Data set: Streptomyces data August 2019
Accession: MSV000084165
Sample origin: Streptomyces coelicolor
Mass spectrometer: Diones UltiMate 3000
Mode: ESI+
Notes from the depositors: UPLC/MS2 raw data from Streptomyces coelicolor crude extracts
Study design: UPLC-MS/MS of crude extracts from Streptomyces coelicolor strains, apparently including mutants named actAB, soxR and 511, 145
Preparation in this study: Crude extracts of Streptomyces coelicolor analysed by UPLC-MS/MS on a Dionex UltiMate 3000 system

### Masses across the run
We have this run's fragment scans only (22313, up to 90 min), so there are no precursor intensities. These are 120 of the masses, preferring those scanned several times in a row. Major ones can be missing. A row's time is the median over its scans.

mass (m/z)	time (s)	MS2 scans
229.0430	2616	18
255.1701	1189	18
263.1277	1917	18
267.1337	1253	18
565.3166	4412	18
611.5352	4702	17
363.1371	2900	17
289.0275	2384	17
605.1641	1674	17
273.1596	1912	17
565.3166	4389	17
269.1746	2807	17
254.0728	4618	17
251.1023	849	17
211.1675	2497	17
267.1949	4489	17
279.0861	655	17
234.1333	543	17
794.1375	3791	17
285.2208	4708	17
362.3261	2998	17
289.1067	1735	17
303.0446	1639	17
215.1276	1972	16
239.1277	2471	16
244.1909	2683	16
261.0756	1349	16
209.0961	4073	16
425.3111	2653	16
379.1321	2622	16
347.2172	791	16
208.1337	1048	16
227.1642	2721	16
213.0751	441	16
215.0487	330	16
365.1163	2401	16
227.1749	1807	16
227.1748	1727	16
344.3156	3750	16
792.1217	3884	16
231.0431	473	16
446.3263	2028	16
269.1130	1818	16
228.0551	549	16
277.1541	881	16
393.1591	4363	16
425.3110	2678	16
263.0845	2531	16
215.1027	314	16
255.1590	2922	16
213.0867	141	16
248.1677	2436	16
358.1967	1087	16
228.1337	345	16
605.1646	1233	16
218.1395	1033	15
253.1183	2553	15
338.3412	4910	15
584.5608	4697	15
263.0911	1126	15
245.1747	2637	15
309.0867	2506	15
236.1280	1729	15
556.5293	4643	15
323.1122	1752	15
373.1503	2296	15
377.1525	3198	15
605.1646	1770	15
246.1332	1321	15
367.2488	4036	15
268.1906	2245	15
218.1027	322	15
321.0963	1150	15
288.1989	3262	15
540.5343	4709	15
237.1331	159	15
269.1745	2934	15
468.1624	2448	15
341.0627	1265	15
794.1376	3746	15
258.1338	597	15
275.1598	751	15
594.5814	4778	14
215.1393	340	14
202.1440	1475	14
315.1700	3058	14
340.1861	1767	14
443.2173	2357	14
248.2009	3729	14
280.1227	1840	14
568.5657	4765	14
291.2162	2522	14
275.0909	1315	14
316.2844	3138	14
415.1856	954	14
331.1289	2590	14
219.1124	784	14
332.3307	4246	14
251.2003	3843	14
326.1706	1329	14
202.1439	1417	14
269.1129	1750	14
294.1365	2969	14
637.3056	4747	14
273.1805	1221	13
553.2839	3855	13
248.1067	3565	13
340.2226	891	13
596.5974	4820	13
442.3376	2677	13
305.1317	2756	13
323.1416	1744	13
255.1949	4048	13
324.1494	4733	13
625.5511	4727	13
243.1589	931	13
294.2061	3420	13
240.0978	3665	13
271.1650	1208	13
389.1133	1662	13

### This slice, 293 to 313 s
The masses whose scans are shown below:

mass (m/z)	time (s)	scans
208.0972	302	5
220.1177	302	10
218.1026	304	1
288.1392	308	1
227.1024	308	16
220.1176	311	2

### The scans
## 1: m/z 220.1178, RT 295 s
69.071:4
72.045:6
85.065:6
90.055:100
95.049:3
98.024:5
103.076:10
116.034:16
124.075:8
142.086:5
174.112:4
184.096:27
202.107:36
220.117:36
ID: pantothenic acid, C9H17NO5, [M+H]+, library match (level 2). SMILES C(C)(C)(CO)C(O)C(=O)NCCC(=O)O A positional isomer or stereoisomer could give the same spectrum. (Organooxygen compounds).
Assigned peaks: 69.071 C5H9+; 72.045 C3H6NO+; 85.065 C5H9O+; 90.055 C3H8NO2+; 95.049 C6H7O+; 98.024 C4H4NO2+; 103.076 C5H11O2+ from *C(O)C(C)(C)CO; 116.034 C4H6NO3+ from *C(=O)NCCC(=O)O; 124.075 C7H10NO+; 142.086 C7H12NO2+ (loss of C2H6O3); 174.112 C8H16NO3+ (loss of CH2O2); 184.096 C9H14NO3+ (loss of 2 H2O); 202.107 C9H16NO4+ (loss of H2O); 220.117 C9H18NO5+ (precursor)

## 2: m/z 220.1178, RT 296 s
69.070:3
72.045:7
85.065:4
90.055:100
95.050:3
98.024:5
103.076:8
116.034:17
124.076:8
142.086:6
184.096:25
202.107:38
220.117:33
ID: Neutral formula C9H17NO5 ([M+H]+); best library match pantothenic acid, SMILES O=C(NCCC(=O)O)C(O)C(C)(C)CO. (Organooxygen compounds).
Assigned peaks: 69.070 C5H9+; 72.045 C3H6NO+; 85.065 C5H9O+; 90.055 C3H8NO2+; 95.050 C6H7O+; 98.024 C4H4NO2+; 103.076 C5H11O2+ from *C(O)C(C)(C)CO; 116.034 C4H6NO3+ from *C(=O)NCCC(=O)O; 124.076 C7H10NO+; 142.086 C7H12NO2+ (loss of C2H6O3); 184.096 C9H14NO3+ (loss of 2 H2O); 202.107 C9H16NO4+ (loss of H2O); 220.117 C9H18NO5+ (precursor)

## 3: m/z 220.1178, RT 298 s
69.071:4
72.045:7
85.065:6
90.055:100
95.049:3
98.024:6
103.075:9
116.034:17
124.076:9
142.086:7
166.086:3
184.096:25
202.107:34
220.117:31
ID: [M+H]+ of pantothenic acid (C9H17NO5); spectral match. CC(C)(CO)C(O)C(=O)NCCC(=O)O Isomers are not excluded. Compound class: Organic oxygen compounds > Organooxygen compounds.
Assigned peaks: 69.071 C5H9+; 72.045 C3H6NO+; 85.065 C5H9O+; 90.055 C3H8NO2+; 95.049 C6H7O+; 98.024 C4H4NO2+; 103.075 C5H11O2+ from *C(O)C(C)(C)CO; 116.034 C4H6NO3+ from *C(=O)NCCC(=O)O; 124.076 C7H10NO+; 142.086 C7H12NO2+ (loss of C2H6O3); 166.086 C9H12NO2+ (loss of 3 H2O); 184.096 C9H14NO3+ (loss of 2 H2O); 202.107 C9H16NO4+ (loss of H2O); 220.117 C9H18NO5+ (precursor)

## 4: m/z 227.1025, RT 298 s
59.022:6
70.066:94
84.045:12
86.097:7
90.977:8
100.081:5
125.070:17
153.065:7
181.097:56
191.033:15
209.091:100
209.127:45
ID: [M+H]+ of C10H14N2O4; a weak lead is Cyclo(Pro-Glu), O=C(O)CCC1NC(=O)C2CCCN2C1=O or something close to it. Confidence 0.59. Class: Carboxylic acids and derivatives.
Assigned peaks: 70.066 C4H8N+; 84.045 C4H6NO+; 86.097 C5H12N+; 125.070 C6H9N2O+; 153.065 C7H9N2O2+ (loss of C3H6O2); 181.097 C9H13N2O2+ (loss of CH2O2); 209.091 C10H13N2O3+ (loss of H2O)

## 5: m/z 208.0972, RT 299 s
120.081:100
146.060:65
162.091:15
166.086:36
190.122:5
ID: [M+H]+ of C11H13NO3; best candidate, uncertain: N-acetylphenylalanine, CC(=O)NC(Cc1ccccc1)C(=O)O. Confidence 0.69.
Assigned peaks: 120.081 C8H10N+ (loss of C3H4O3); 146.060 C9H8NO+ (loss of C2H6O2); 162.091 C10H12NO+ (loss of CH2O2); 166.086 C9H12NO2+ (loss of C2H2O)
Possible structures for C11H13NO3 [M+H]+ (probability): N-acetylphenylalanine, CC(=O)NC(Cc1ccccc1)C(=O)O (69%); other (31%)

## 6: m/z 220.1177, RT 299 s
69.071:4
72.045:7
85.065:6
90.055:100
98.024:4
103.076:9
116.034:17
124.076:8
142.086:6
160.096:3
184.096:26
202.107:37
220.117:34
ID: Putatively pantothenic acid (C9H17NO5, [M+H]+): CC(C)(CO)C(O)C(=O)NCCC(=O)O. (Organooxygen compounds).
Assigned peaks: 69.071 C5H9+; 72.045 C3H6NO+; 85.065 C5H9O+; 90.055 C3H8NO2+; 98.024 C4H4NO2+; 103.076 C5H11O2+ from *C(O)C(C)(C)CO; 116.034 C4H6NO3+ from *C(=O)NCCC(=O)O; 124.076 C7H10NO+; 142.086 C7H12NO2+ (loss of C2H6O3); 160.096 C7H14NO3+ from *CNC(=O)C(O)C(C)(C)CO; 184.096 C9H14NO3+ (loss of 2 H2O); 202.107 C9H16NO4+ (loss of H2O); 220.117 C9H18NO5+ (precursor)

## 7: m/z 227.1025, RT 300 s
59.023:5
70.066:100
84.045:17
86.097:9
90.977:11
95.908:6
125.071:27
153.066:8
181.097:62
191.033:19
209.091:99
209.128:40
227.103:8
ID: [M+H]+ of C10H14N2O4; a weak lead is Cyclo(Pro-Glu), O=C(O)CCC1NC(=O)C2CCCN2C1=O or something close to it. Confidence 0.59. Class: Carboxylic acids and derivatives.
Assigned peaks: 70.066 C4H8N+; 84.045 C4H6NO+; 86.097 C5H12N+; 125.071 C6H9N2O+; 153.066 C7H9N2O2+ (loss of C3H6O2); 181.097 C9H13N2O2+ (loss of CH2O2); 209.091 C10H13N2O3+ (loss of H2O); 227.103 C10H15N2O4+ (precursor)

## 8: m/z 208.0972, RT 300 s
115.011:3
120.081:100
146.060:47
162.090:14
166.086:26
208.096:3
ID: [M+H]+ of C11H13NO3; best candidate, uncertain: N-acetylphenylalanine, CC(=O)NC(Cc1ccccc1)C(=O)O. Confidence 0.69.
Assigned peaks: 120.081 C8H10N+ (loss of C3H4O3); 146.060 C9H8NO+ (loss of C2H6O2); 162.090 C10H12NO+ (loss of CH2O2); 166.086 C9H12NO2+ (loss of C2H2O); 208.096 C11H14NO3+ (precursor)
Possible structures for C11H13NO3 [M+H]+ (probability): N-acetylphenylalanine, CC(=O)NC(Cc1ccccc1)C(=O)O (69%); other (31%)

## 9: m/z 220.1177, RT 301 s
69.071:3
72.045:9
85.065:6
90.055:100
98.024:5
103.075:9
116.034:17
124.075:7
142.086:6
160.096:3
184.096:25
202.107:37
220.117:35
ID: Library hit: pantothenic acid; C9H17NO5; [M+H]+; CC(C)(CO)C(O)C(=O)NCCC(=O)O. Regioisomers cannot be ruled out by MS2. Compound class: Organic oxygen compounds / Organooxygen compounds.
Assigned peaks: 69.071 C5H9+; 72.045 C3H6NO+; 85.065 C5H9O+; 90.055 C3H8NO2+; 98.024 C4H4NO2+; 103.075 C5H11O2+ from *C(O)C(C)(C)CO; 116.034 C4H6NO3+ from *C(=O)NCCC(=O)O; 124.075 C7H10NO+; 142.086 C7H12NO2+ (loss of C2H6O3); 160.096 C7H14NO3+ from *CNC(=O)C(O)C(C)(C)CO; 184.096 C9H14NO3+ (loss of 2 H2O); 202.107 C9H16NO4+ (loss of H2O); 220.117 C9H18NO5+ (precursor)

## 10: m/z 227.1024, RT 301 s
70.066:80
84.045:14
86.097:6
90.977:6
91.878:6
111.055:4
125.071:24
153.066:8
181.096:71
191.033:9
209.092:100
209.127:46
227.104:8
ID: [M+H]+ of C10H14N2O4; a weak lead is Cyclo(Pro-Glu), O=C(O)CCC1NC(=O)C2CCCN2C1=O or something close to it. Confidence 0.60. Class: Carboxylic acids and derivatives.
Assigned peaks: 70.066 C4H8N+; 84.045 C4H6NO+; 86.097 C5H12N+; 111.055 C5H7N2O+; 125.071 C6H9N2O+; 153.066 C7H9N2O2+ (loss of C3H6O2); 181.096 C9H13N2O2+ (loss of CH2O2); 209.092 C10H13N2O3+ (loss of H2O); 227.104 C10H15N2O4+ (precursor)

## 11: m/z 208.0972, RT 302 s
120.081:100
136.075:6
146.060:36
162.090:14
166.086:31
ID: [M+H]+ of C11H13NO3; probably N-acetylphenylalanine, CC(=O)NC(Cc1ccccc1)C(=O)O or a near isomer. Confidence 0.73. Class: Carboxylic acids and derivatives.
Assigned peaks: 120.081 C8H10N+ (loss of C3H4O3); 136.075 C8H10NO+ (loss of C3H4O2); 146.060 C9H8NO+ (loss of C2H6O2); 162.090 C10H12NO+ (loss of CH2O2); 166.086 C9H12NO2+ (loss of C2H2O)
Possible structures for C11H13NO3 [M+H]+ (probability): N-acetylphenylalanine, CC(=O)NC(Cc1ccccc1)C(=O)O (45%); other (55%)

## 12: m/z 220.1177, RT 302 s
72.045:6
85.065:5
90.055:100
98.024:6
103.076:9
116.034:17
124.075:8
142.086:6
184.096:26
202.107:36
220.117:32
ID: pantothenic acid, C9H17NO5, [M+H]+, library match (level 2). SMILES CC(C)(CO)C(O)C(=O)NCCC(=O)O. (Organic oxygen compounds / Organooxygen compounds).
Assigned peaks: 72.045 C3H6NO+; 85.065 C5H9O+; 90.055 C3H8NO2+; 98.024 C4H4NO2+; 103.076 C5H11O2+ from *C(O)C(C)(C)CO; 116.034 C4H6NO3+ from *C(=O)NCCC(=O)O; 124.075 C7H10NO+; 142.086 C7H12NO2+ (loss of C2H6O3); 184.096 C9H14NO3+ (loss of 2 H2O); 202.107 C9H16NO4+ (loss of H2O); 220.117 C9H18NO5+ (precursor)

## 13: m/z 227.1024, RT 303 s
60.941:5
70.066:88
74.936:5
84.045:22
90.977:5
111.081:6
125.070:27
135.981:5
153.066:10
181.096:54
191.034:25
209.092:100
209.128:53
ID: [M+H]+ of C10H14N2O4; a weak lead is Cyclo(Pro-Glu), O=C(O)CCC1NC(=O)C2CCCN2C1=O or something close to it. Confidence 0.59. Class: Carboxylic acids and derivatives.
Assigned peaks: 70.066 C4H8N+; 84.045 C4H6NO+; 111.081 C7H11O+; 125.070 C6H9N2O+; 153.066 C7H9N2O2+ (loss of C3H6O2); 181.096 C9H13N2O2+ (loss of CH2O2); 209.092 C10H13N2O3+ (loss of H2O)

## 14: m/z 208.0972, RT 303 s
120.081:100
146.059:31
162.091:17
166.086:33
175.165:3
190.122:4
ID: [M+H]+ of C11H13NO3; probably N-acetylphenylalanine, CC(=O)NC(Cc1ccccc1)C(=O)O or a near isomer. Confidence 0.73. Class: Carboxylic acids and derivatives.
Assigned peaks: 120.081 C8H10N+ (loss of C3H4O3); 146.059 C9H8NO+ (loss of C2H6O2); 162.091 C10H12NO+ (loss of CH2O2); 166.086 C9H12NO2+ (loss of C2H2O)
Possible structures for C11H13NO3 [M+H]+ (probability): N-acetylphenylalanine, CC(=O)NC(Cc1ccccc1)C(=O)O (45%); other (55%)

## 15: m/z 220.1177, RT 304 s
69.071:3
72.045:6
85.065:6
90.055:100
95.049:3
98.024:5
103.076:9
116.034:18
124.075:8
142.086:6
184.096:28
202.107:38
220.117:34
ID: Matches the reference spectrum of pantothenic acid. Formula C9H17NO5, ion [M+H]+, structure CC(C)(CO)C(O)C(=O)NCCC(=O)O. Class: Organic oxygen compounds / Organooxygen compounds.
Assigned peaks: 69.071 C5H9+; 72.045 C3H6NO+; 85.065 C5H9O+; 90.055 C3H8NO2+; 95.049 C6H7O+; 98.024 C4H4NO2+; 103.076 C5H11O2+ from *C(O)C(C)(C)CO; 116.034 C4H6NO3+ from *C(=O)NCCC(=O)O; 124.075 C7H10NO+; 142.086 C7H12NO2+ (loss of C2H6O3); 184.096 C9H14NO3+ (loss of 2 H2O); 202.107 C9H16NO4+ (loss of H2O); 220.117 C9H18NO5+ (precursor)

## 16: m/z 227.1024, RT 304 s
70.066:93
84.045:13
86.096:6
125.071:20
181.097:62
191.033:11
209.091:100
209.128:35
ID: [M+H]+ of C10H14N2O4; a weak lead is Cyclo(Pro-Glu), O=C(O)CCC1NC(=O)C2CCCN2C1=O or something close to it. Confidence 0.60. Class: Carboxylic acids and derivatives.
Assigned peaks: 70.066 C4H8N+; 84.045 C4H6NO+; 86.096 C5H12N+; 125.071 C6H9N2O+; 181.097 C9H13N2O2+ (loss of CH2O2); 209.091 C10H13N2O3+ (loss of H2O)

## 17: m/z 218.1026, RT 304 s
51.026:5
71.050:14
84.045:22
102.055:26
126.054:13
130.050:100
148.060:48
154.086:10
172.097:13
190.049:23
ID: Ion C9H16NO5+, likely [M+H]+ of C9H15NO5; structure open. Confidence 0.99. Class: Carboxylic acids and derivatives.
Assigned peaks: 71.050 C4H7O+; 84.045 C4H6NO+; 102.055 C4H8NO2+; 126.054 C6H8NO2+ (loss of C3H8O3); 130.050 C5H8NO3+ (loss of C4H8O2); 148.060 C5H10NO4+ (loss of C4H6O); 154.086 C8H12NO2+ (loss of CH2O2 + H2O); 172.097 C8H14NO3+ (loss of CH2O2)
Possible structures for C9H15NO5 [M+H]+ (probability): 2-(butanoylamino)pentanedioic acid, CCCC(=O)NC(CCC(=O)O)C(=O)O (39%); other (61%)

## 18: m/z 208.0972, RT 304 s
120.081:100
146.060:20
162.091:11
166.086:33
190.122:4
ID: [M+H]+ of C11H13NO3; probably N-acetylphenylalanine, CC(=O)NC(Cc1ccccc1)C(=O)O or a near isomer. Confidence 0.74. Class: Carboxylic acids and derivatives.
Assigned peaks: 120.081 C8H10N+ (loss of C3H4O3); 146.060 C9H8NO+ (loss of C2H6O2); 162.091 C10H12NO+ (loss of CH2O2); 166.086 C9H12NO2+ (loss of C2H2O)
Possible structures for C11H13NO3 [M+H]+ (probability): N-acetylphenylalanine, CC(=O)NC(Cc1ccccc1)C(=O)O (45%); other (55%)

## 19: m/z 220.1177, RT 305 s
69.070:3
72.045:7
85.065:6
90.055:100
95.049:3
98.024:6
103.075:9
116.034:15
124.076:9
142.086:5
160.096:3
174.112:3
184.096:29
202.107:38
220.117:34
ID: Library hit: pantothenic acid; C9H17NO5; [M+H]+; CC(C)(CO)C(O)C(=O)NCCC(=O)O. Regioisomers cannot be ruled out by MS2. Class: Organic oxygen compounds > Organooxygen compounds.
Assigned peaks: 69.070 C5H9+; 72.045 C3H6NO+; 85.065 C5H9O+; 90.055 C3H8NO2+; 95.049 C6H7O+; 98.024 C4H4NO2+; 103.075 C5H11O2+ from *C(O)C(C)(C)CO; 116.034 C4H6NO3+ from *C(=O)NCCC(=O)O; 124.076 C7H10NO+; 142.086 C7H12NO2+ (loss of C2H6O3); 160.096 C7H14NO3+ from *CNC(=O)C(O)C(C)(C)CO; 174.112 C8H16NO3+ (loss of CH2O2); 184.096 C9H14NO3+ (loss of 2 H2O); 202.107 C9H16NO4+ (loss of H2O); 220.117 C9H18NO5+ (precursor)

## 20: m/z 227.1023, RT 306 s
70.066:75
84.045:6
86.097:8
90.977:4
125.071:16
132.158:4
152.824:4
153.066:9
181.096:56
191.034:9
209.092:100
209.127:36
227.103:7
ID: [M+H]+ of C10H14N2O4; a weak lead is Cyclo(Pro-Glu), O=C(O)CCC1NC(=O)C2CCCN2C1=O or something close to it. Confidence 0.60. Class: Carboxylic acids and derivatives.
Assigned peaks: 70.066 C4H8N+; 84.045 C4H6NO+; 86.097 C5H12N+; 125.071 C6H9N2O+; 153.066 C7H9N2O2+ (loss of C3H6O2); 181.096 C9H13N2O2+ (loss of CH2O2); 209.092 C10H13N2O3+ (loss of H2O); 227.103 C10H15N2O4+ (precursor)

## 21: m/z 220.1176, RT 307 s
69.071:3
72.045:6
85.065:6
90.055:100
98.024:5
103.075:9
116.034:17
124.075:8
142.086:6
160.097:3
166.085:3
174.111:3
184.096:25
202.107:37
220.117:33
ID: C9H17NO5, seen as [M+H]+. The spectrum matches pantothenic acid, O=C(NCCC(=O)O)C(O)C(C)(C)CO (MSI level 2). Belongs to Organic oxygen compounds > Organooxygen compounds.
Assigned peaks: 69.071 C5H9+; 72.045 C3H6NO+; 85.065 C5H9O+; 90.055 C3H8NO2+; 98.024 C4H4NO2+; 103.075 C5H11O2+ from *C(O)C(C)(C)CO; 116.034 C4H6NO3+ from *C(=O)NCCC(=O)O; 124.075 C7H10NO+; 142.086 C7H12NO2+ (loss of C2H6O3); 160.097 C7H14NO3+ from *CNC(=O)C(O)C(C)(C)CO; 166.085 C9H12NO2+ (loss of 3 H2O); 174.111 C8H16NO3+ (loss of CH2O2); 184.096 C9H14NO3+ (loss of 2 H2O); 202.107 C9H16NO4+ (loss of H2O); 220.117 C9H18NO5+ (precursor)

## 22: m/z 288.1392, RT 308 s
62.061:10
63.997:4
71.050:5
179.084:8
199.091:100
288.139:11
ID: Ion C17H19FNO2+, likely [M+H]+ of C17H18FNO2; structure open. Confidence 0.99. Class: Benzene and substituted derivatives.
Assigned peaks: 62.061 C2H8NO+; 179.084 C14H11+; 199.091 C14H12F+ (loss of C3H7NO2); 288.139 C17H19FNO2+ (precursor)
Possible structures for C17H18FNO2 [M+H]+ (probability): CC(C(=O)OCCN)c1ccc(-c2ccccc2)c(F)c1 (in silico) (14%); other (86%)

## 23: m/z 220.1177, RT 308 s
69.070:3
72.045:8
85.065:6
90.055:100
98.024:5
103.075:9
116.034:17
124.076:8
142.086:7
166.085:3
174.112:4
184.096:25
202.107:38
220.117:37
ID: Putatively pantothenic acid (C9H17NO5, [M+H]+): CC(C)(CO)C(O)C(=O)NCCC(=O)O. Class: Organic oxygen compounds > Organooxygen compounds.
Assigned peaks: 69.070 C5H9+; 72.045 C3H6NO+; 85.065 C5H9O+; 90.055 C3H8NO2+; 98.024 C4H4NO2+; 103.075 C5H11O2+ from *C(O)C(C)(C)CO; 116.034 C4H6NO3+ from *C(=O)NCCC(=O)O; 124.076 C7H10NO+; 142.086 C7H12NO2+ (loss of C2H6O3); 166.085 C9H12NO2+ (loss of 3 H2O); 174.112 C8H16NO3+ (loss of CH2O2); 184.096 C9H14NO3+ (loss of 2 H2O); 202.107 C9H16NO4+ (loss of H2O); 220.117 C9H18NO5+ (precursor)

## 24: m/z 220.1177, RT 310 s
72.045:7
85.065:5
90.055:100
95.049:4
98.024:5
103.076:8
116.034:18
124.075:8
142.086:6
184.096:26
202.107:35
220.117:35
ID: [M+H]+ of pantothenic acid (C9H17NO5); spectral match. CC(C)(CO)C(O)C(=O)NCCC(=O)O Regioisomers cannot be ruled out by MS2. Compound class: Organic oxygen compounds > Organooxygen compounds.
Assigned peaks: 72.045 C3H6NO+; 85.065 C5H9O+; 90.055 C3H8NO2+; 95.049 C6H7O+; 98.024 C4H4NO2+; 103.076 C5H11O2+ from *C(O)C(C)(C)CO; 116.034 C4H6NO3+ from *C(=O)NCCC(=O)O; 124.075 C7H10NO+; 142.086 C7H12NO2+ (loss of C2H6O3); 184.096 C9H14NO3+ (loss of 2 H2O); 202.107 C9H16NO4+ (loss of H2O); 220.117 C9H18NO5+ (precursor)

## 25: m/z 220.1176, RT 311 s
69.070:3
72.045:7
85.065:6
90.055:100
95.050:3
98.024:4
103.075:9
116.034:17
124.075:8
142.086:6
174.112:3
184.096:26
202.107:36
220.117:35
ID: [M+H]+ of pantothenic acid (C9H17NO5); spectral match. CC(C)(CO)C(O)C(=O)NCCC(=O)O. Compound class: Organic oxygen compounds / Organooxygen compounds.
Assigned peaks: 69.070 C5H9+; 72.045 C3H6NO+; 85.065 C5H9O+; 90.055 C3H8NO2+; 95.050 C6H7O+; 98.024 C4H4NO2+; 103.075 C5H11O2+ from *C(O)C(C)(C)CO; 116.034 C4H6NO3+ from *C(=O)NCCC(=O)O; 124.075 C7H10NO+; 142.086 C7H12NO2+ (loss of C2H6O3); 174.112 C8H16NO3+ (loss of CH2O2); 184.096 C9H14NO3+ (loss of 2 H2O); 202.107 C9H16NO4+ (loss of H2O); 220.117 C9H18NO5+ (precursor)

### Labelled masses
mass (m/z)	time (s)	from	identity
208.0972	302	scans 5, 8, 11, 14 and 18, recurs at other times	likely N-acetylphenylalanine or an isomer, C11H13NO3 [M+H]+ (perhaps background, or a peak's tail)
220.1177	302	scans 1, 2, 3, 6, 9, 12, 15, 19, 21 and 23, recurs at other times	putatively pantothenic acid, C9H17NO5 [M+H]+ (perhaps background, or a peak's tail)
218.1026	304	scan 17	probably C9H15NO5 [M+H]+
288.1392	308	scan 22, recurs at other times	probably C17H18FNO2 [M+H]+ (perhaps background, or a peak's tail)
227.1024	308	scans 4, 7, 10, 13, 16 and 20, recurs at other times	tentatively Cyclo(Pro-Glu) or an isomer, C10H14N2O4 [M+H]+ (perhaps background, or a peak's tail)
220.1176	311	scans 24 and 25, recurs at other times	putatively pantothenic acid, C9H17NO5 [M+H]+ (perhaps background, or a peak's tail)